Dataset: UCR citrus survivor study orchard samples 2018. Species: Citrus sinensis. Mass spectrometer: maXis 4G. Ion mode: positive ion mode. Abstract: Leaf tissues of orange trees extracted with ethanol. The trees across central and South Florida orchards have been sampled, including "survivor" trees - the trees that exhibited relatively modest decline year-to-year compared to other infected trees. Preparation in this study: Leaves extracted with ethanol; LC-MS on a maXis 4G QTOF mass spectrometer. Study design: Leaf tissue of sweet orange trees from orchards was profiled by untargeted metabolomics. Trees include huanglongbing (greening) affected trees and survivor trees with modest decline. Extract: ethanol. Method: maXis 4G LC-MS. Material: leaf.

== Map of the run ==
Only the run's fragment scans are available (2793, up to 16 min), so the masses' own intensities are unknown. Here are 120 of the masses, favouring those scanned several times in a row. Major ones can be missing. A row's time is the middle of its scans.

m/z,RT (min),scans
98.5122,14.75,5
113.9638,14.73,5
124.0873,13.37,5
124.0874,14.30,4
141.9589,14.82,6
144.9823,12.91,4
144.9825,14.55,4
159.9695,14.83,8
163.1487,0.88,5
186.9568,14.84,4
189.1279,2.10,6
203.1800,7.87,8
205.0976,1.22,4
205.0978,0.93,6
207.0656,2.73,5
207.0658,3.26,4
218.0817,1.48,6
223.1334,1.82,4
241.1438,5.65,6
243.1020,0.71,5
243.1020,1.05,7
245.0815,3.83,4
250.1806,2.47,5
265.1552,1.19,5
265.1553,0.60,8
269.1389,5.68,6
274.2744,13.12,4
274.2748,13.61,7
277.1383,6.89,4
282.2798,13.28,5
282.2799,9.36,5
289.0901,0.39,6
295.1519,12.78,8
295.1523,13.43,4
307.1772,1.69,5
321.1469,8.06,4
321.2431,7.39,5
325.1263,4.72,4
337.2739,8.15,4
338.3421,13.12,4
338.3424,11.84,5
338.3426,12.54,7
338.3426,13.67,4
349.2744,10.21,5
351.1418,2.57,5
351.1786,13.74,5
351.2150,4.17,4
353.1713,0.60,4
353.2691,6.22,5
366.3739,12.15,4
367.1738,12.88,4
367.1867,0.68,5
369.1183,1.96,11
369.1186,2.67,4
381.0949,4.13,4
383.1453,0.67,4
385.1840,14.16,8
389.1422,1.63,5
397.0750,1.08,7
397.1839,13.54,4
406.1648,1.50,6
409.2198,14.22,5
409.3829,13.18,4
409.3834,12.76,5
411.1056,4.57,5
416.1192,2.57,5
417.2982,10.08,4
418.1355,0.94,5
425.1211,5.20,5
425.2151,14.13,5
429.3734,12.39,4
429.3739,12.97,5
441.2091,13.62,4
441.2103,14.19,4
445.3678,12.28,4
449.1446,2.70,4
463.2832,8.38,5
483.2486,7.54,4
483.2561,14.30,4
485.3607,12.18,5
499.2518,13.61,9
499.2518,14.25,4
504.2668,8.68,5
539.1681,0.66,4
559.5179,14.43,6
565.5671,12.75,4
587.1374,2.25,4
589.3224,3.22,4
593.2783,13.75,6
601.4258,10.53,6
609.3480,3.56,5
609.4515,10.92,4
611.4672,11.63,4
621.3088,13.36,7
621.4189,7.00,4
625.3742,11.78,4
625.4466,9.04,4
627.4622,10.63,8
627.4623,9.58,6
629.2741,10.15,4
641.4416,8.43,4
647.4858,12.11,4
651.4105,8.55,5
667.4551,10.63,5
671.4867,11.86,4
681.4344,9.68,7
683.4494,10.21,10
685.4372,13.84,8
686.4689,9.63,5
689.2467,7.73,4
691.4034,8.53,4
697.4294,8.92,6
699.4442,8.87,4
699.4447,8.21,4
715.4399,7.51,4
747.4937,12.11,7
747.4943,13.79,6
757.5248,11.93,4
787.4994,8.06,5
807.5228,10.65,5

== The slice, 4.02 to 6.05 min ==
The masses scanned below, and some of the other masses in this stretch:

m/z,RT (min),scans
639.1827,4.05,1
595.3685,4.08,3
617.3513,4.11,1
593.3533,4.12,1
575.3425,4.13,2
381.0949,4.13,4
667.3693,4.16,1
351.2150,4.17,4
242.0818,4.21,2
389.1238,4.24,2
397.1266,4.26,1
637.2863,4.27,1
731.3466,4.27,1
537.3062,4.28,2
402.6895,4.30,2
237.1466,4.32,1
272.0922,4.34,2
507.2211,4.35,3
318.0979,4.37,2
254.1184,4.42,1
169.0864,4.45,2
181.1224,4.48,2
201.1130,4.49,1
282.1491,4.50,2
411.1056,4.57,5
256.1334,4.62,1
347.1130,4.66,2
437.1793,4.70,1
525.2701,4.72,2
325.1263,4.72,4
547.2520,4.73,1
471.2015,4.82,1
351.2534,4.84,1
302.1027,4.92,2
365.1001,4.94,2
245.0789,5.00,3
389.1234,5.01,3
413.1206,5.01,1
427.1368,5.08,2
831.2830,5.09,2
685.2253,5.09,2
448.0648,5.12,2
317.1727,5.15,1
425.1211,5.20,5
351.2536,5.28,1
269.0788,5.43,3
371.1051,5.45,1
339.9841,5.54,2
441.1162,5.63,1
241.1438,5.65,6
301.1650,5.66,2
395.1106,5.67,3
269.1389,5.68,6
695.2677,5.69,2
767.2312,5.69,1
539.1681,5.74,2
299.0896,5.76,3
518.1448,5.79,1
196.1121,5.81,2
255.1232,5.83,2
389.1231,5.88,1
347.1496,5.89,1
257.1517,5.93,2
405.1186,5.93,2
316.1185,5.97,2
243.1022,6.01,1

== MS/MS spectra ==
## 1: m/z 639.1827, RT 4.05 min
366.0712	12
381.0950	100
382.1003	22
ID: Tentative composition C33H31N6O4S2+. This scan alone may not settle the call.

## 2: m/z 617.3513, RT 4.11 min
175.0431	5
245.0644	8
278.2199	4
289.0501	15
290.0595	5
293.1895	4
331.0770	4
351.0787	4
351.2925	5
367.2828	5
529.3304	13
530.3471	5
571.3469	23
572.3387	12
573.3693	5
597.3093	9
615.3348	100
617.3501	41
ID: The ion is C29H54NaO12+. Another ion of the same compound would help confirm this.

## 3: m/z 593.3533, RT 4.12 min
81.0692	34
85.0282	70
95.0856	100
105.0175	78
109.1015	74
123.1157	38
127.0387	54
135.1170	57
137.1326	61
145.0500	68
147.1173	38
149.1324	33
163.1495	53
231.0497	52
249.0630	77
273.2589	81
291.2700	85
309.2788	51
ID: C29H53O12+; most likely C29H52O12 as [M+H]+. No structure assigned.
Assigned peaks: 81.0692 C6H9+; 85.0282 C4H5O2+; 95.0856 C7H11+; 105.0175 C3H5O4+; 109.1015 C8H13+; 127.0387 C6H7O3+; 135.1170 C10H15+; 137.1326 C10H17+; 145.0500 C6H9O4+; 147.1173 C11H15+; 149.1324 C11H17+; 231.0497 C9H11O7+; 273.2589 C20H33+; 309.2788 C20H37O2+

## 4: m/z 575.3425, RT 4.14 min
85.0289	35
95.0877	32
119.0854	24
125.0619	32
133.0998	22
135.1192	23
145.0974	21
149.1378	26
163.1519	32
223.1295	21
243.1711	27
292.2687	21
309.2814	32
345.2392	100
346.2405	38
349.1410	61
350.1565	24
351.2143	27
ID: Tentative composition C29H51O11+. This scan alone may not settle the call. Some main peaks are unassigned, so the spectrum may be mixed.

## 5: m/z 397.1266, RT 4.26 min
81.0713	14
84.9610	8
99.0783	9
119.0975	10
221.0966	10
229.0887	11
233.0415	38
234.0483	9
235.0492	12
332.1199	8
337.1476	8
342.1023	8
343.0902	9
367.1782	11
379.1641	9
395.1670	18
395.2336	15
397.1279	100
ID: Tentative composition C20H22NaO7+.

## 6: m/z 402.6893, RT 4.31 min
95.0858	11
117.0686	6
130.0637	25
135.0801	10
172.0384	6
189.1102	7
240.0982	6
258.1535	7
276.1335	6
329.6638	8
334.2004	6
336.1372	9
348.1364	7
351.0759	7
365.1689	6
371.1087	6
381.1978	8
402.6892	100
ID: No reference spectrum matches. No confident formula. Small ions: 95.0858 C7H11+.

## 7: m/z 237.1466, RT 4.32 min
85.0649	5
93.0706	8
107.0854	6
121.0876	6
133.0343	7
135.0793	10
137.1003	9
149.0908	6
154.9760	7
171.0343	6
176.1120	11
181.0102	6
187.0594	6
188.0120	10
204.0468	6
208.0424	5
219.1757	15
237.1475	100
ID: The ion is C12H22NaO3+. Another ion of the same compound would help confirm this.

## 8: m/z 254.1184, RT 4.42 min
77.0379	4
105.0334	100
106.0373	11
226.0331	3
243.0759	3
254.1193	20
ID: The ion is C16H16NO2+. This scan alone may not settle the call.
Assigned peaks: 105.0334 C7H5O+; 254.1193 C16H16NO2+ (precursor)

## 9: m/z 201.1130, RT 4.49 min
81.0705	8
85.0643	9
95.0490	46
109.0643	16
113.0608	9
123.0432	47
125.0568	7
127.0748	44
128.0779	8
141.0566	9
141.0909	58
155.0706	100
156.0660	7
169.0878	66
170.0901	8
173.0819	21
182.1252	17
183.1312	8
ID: Tentative composition C10H17O4+. This scan alone may not settle the call.
Assigned peaks: 81.0705 C6H9+; 85.0643 C5H9O+; 95.0490 C6H7O+; 109.0643 C7H9O+ loss of C3H8O3; 123.0432 C7H7O2+; 127.0748 C7H11O2+ loss of C3H6O2; 141.0909 C8H13O2+ loss of C2H4O2; 155.0706 C8H11O3+ loss of C2H6O; 173.0819 C8H13O4+ loss of C2H4

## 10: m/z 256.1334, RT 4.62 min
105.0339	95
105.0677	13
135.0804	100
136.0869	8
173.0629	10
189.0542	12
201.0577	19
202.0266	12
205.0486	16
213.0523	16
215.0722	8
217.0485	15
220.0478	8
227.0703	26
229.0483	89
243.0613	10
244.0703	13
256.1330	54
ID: Tentative composition C16H18NO2+. This scan alone may not settle the call.

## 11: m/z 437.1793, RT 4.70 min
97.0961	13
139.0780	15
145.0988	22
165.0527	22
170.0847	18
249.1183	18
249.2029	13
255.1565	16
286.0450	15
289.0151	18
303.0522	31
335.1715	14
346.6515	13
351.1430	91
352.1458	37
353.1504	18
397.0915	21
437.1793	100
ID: Tentative composition C20H30NaO9+. This scan alone may not settle the call.

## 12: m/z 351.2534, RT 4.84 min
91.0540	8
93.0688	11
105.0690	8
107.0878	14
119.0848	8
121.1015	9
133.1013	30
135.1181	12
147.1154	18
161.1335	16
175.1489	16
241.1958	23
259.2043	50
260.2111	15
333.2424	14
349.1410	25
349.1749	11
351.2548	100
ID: The ion is C21H35O4+. This scan alone may not settle the call.

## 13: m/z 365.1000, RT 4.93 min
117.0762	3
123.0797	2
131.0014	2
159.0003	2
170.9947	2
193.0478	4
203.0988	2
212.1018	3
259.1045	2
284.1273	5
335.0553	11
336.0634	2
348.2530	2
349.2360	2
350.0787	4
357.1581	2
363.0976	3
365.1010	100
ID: Tentative composition C19H18NaO6+. This scan alone may not settle the call.

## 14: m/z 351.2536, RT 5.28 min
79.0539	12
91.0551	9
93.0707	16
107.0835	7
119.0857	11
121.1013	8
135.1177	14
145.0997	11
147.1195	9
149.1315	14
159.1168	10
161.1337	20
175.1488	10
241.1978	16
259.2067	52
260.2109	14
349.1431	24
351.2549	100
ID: Tentatively the lipid MG 18:4 (C21H34O4, [M+H]+).
Assigned peaks: 79.0539 C6H7+; 91.0551 C7H7+; 93.0707 C7H9+; 119.0857 C9H11+; 121.1013 C9H13+; 135.1177 C10H15+; 159.1168 C12H15+; 175.1488 C13H19+; 259.2067 C18H27O+ loss of C3H8O3; 351.2549 C21H35O4+ (precursor)

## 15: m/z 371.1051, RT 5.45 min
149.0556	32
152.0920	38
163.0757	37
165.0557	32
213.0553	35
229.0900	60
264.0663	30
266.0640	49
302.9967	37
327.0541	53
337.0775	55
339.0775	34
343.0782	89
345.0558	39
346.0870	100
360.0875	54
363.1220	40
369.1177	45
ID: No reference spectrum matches. No confident formula. Precursor loses CH4O to 339.0775. Small ions: 152.0920 C5H14NO4+.

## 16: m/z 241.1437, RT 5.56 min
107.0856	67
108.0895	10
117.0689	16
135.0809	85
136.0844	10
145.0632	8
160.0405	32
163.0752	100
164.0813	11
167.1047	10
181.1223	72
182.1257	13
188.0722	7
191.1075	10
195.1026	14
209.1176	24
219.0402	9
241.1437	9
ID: C13H21O4+; most likely C13H20O4 as [M+H]+. No structure assigned.
Assigned peaks: 107.0856 C8H11+; 135.0809 C9H11O+; 163.0752 C10H11O2+; 181.1223 C11H17O2+ loss of C2H4O2; 191.1075 C12H15O2+; 195.1026 C11H15O3+ loss of C2H6O; 209.1176 C12H17O3+ loss of CH4O; 241.1437 C13H21O4+ (precursor)

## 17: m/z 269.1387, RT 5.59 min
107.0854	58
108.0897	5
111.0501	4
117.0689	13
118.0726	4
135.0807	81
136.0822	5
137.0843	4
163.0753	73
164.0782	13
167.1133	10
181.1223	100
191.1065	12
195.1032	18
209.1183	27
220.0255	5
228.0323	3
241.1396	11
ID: The ion is C14H21O5+.
Assigned peaks: 107.0854 C8H11+; 135.0807 C9H11O+; 163.0753 C10H11O2+; 181.1223 C11H17O2+ loss of C3H4O3; 191.1065 C12H15O2+ loss of C2H6O3; 209.1183 C12H17O3+ loss of C2H4O2

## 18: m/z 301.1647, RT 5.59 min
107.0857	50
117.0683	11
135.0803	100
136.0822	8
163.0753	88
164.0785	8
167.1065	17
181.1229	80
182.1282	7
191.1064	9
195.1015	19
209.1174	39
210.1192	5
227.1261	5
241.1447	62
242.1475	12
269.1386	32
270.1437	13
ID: C15H25O6+; most likely C15H24O6 as [M+H]+. No structure assigned.
Assigned peaks: 107.0857 C8H11+; 135.0803 C9H11O+; 163.0753 C10H11O2+; 167.1065 C10H15O2+; 181.1229 C11H17O2+; 191.1064 C12H15O2+; 195.1015 C11H15O3+; 209.1174 C12H17O3+ loss of C3H8O3; 269.1386 C14H21O5+ loss of CH4O

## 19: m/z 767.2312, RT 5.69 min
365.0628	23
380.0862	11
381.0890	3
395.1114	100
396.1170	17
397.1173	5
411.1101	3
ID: The ion is C40H40NaO14+. Likely class: Flavonoids.
Assigned peaks: 365.0628 C18H14NaO7+; 380.0862 C19H17NaO7+•

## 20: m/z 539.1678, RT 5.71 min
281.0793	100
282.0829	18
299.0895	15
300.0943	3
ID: The ion is C30H28NaO8+.
Assigned peaks: 281.0793 C15H14NaO4+; 299.0895 C15H16NaO5+

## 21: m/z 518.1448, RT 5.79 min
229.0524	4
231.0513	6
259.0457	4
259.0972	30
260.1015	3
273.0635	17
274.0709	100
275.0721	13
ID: The ion is C28H24NO9+. Likely class: Quinolines and derivatives.
Assigned peaks: 259.0972 C15H15O4+; 273.0635 C14H11NO5+•; 274.0709 C14H12NO5+

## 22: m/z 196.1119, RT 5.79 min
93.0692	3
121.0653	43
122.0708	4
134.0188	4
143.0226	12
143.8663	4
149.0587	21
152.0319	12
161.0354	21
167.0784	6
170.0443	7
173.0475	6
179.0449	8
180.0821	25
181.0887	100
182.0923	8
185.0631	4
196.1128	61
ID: Tentative composition C14H14N+.

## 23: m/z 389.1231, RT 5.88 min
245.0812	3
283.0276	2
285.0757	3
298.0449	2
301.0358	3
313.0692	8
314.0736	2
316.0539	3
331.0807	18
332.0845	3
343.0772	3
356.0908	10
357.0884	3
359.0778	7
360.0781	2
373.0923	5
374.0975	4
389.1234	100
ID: [M+H]+ of C20H20O8; probably Artemetin, COc1ccc(-c2oc3cc(OC)c(OC)c(O)c3c(=O)c2OC)cc1OC or a near isomer. Likely class: Flavonoids. This scan alone may not settle the call.
Assigned peaks: 245.0812 C14H13O4+; 285.0757 C16H13O5+; 301.0358 C15H9O7+ loss of C5H12O; 331.0807 C17H15O7+ loss of C3H6O; 356.0908 C19H16O7+•; 359.0778 C18H15O8+ loss of C2H6; 373.0923 C19H17O8+ loss of CH4; 389.1234 C20H21O8+ (precursor)
Ranked candidates for C20H20O8 [M+H]+: Artemetin, COc1ccc(-c2oc3cc(OC)c(OC)c(O)c3c(=O)c2OC)cc1OC: 23%; COc1cc(OC)cc(-c2oc3cc(OC)c(O)c(OC)c3c(=O)c2OC)c1: 4%; Myricetin 3,7,3',4',5'-O-Methylether, COc1cc(O)c2c(=O)c(OC)c(-c3cc(OC)c(OC)c(OC)c3)oc2c1: 3%; not listed: 70%

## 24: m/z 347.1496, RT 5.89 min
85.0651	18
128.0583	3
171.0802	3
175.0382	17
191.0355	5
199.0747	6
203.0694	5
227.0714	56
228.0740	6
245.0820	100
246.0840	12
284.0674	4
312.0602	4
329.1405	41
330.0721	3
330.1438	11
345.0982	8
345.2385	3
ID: C19H23O6+; most likely C19H22O6 as [M+H]+. No structure assigned. Likely class: Coumarins and derivatives. This scan alone may not settle the call.
Assigned peaks: 85.0651 C5H9O+; 175.0382 C10H7O3+; 199.0747 C13H11O2+; 227.0714 C14H11O3+; 245.0820 C14H13O4+
Ranked candidates for C19H22O6 [M+H]+: CC1(C)Oc2ccc3ccc(=O)oc3c2C(O)C1OC1CCCCO1: 25%; CC(C)CC(=O)OC1C(O)c2c(ccc3ccc(=O)oc23)OC1(C)C: 15%; CCC(C)C(=O)OC1C(O)c2c(ccc3ccc(=O)oc23)OC1(C)C: 5%; CCC(C)C(=O)OC1c2c(ccc3ccc(=O)oc23)OC(C)(C)C1O: 3%; not listed: 52%

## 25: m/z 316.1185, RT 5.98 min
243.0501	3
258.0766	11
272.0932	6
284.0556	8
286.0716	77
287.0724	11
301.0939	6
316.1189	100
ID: C17H18NO5+; most likely C17H17NO5 as [M+H]+. No structure assigned. Likely class: Quinolines and derivatives.
Assigned peaks: 258.0766 C14H12NO4+ loss of C3H6O; 286.0716 C15H12NO5+ loss of C2H6; 316.1189 C17H18NO5+ (precursor)

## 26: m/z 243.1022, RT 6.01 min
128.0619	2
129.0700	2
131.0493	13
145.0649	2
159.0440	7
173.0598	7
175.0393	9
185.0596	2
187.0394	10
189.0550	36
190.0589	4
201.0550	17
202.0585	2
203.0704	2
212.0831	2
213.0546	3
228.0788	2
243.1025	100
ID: The ion is C15H15O3+. Likely class: Coumarins and derivatives.
Assigned peaks: 129.0700 C10H9+; 131.0493 C9H7O+; 145.0649 C10H9O+ loss of C5H6O2; 159.0440 C10H7O2+ loss of C5H8O; 173.0598 C11H9O2+ loss of C4H6O; 175.0393 C10H7O3+ loss of C5H8; 185.0596 C12H9O2+ loss of C3H6O; 187.0394 C11H7O3+ loss of C4H8; 189.0550 C11H9O3+ loss of C4H6; 201.0550 C12H9O3+ loss of C3H6; 203.0704 C12H11O3+ loss of C3H4; 213.0546 C13H9O3+ loss of C2H6; 243.1025 C15H15O3+ (precursor)

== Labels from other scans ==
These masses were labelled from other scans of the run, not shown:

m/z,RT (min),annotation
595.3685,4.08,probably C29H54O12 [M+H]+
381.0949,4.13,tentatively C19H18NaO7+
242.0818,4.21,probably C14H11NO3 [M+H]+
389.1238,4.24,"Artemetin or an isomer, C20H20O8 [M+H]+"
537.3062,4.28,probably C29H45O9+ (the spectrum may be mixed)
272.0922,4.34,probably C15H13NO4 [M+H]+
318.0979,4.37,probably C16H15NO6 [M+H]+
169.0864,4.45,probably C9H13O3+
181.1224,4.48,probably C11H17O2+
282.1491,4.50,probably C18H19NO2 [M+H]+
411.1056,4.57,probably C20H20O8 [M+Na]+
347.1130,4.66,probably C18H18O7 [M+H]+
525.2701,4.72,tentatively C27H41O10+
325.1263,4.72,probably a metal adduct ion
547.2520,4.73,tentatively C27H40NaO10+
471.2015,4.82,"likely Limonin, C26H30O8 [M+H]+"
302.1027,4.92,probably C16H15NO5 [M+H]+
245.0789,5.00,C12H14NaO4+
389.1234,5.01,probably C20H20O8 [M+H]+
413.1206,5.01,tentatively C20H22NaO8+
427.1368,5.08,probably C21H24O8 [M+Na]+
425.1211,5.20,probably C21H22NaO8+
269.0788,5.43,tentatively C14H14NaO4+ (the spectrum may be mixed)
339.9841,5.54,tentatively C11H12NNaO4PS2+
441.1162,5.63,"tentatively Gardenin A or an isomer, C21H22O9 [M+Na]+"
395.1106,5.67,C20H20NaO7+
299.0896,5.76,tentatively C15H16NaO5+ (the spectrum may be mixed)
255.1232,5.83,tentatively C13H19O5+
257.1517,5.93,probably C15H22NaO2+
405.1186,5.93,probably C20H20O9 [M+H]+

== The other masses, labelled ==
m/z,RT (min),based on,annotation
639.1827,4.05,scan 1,tentatively C33H31N6O4S2+
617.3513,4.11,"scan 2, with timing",probably [M+Na]+ of the molecule that gives 595.3685 (C29H54O12)
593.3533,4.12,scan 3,probably C29H52O12 [M+H]+
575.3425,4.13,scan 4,tentatively C29H51O11+ (the spectrum may be mixed)
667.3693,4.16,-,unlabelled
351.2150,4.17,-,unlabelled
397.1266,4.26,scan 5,tentatively C20H22NaO7+
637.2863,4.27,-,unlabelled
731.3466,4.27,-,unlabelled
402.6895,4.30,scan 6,unlabelled
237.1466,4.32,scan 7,probably C12H22NaO3+
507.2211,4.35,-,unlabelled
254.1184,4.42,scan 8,probably C16H16NO2+
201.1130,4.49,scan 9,tentatively C10H17O4+
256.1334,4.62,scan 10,tentatively C16H18NO2+
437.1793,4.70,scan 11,tentatively C20H30NaO9+
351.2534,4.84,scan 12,probably C21H35O4+
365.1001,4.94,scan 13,tentatively C19H18NaO6+
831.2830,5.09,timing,probably [2M+Na]+ of the molecule that gives 427.1368 (C21H24O8)
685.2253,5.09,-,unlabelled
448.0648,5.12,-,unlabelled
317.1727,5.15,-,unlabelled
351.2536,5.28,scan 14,"tentatively MG 18:4, C21H34O4 [M+H]+"
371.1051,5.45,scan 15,unlabelled
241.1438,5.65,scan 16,probably C13H20O4 [M+H]+
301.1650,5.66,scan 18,probably C15H24O6 [M+H]+
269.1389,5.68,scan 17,C14H21O5+
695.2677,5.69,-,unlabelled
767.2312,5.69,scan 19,C40H40NaO14+
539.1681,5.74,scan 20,C30H28NaO8+
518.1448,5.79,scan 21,C28H24NO9+
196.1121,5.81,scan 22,tentatively C14H14N+
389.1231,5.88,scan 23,"likely Artemetin or an isomer, C20H20O8 [M+H]+"
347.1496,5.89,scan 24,probably C19H22O6 [M+H]+
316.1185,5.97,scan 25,probably C17H17NO5 [M+H]+
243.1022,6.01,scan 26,C15H15O3+

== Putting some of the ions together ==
- At 4.08 min, 2 masses probably come from one molecule, C29H54O12: 595.3685 [M+H]+ and 617.3513 [M+Na]+.
- At 5.08 min, 2 masses probably come from one molecule, C21H24O8: 427.1368 [M+Na]+ and 831.2830 [2M+Na]+.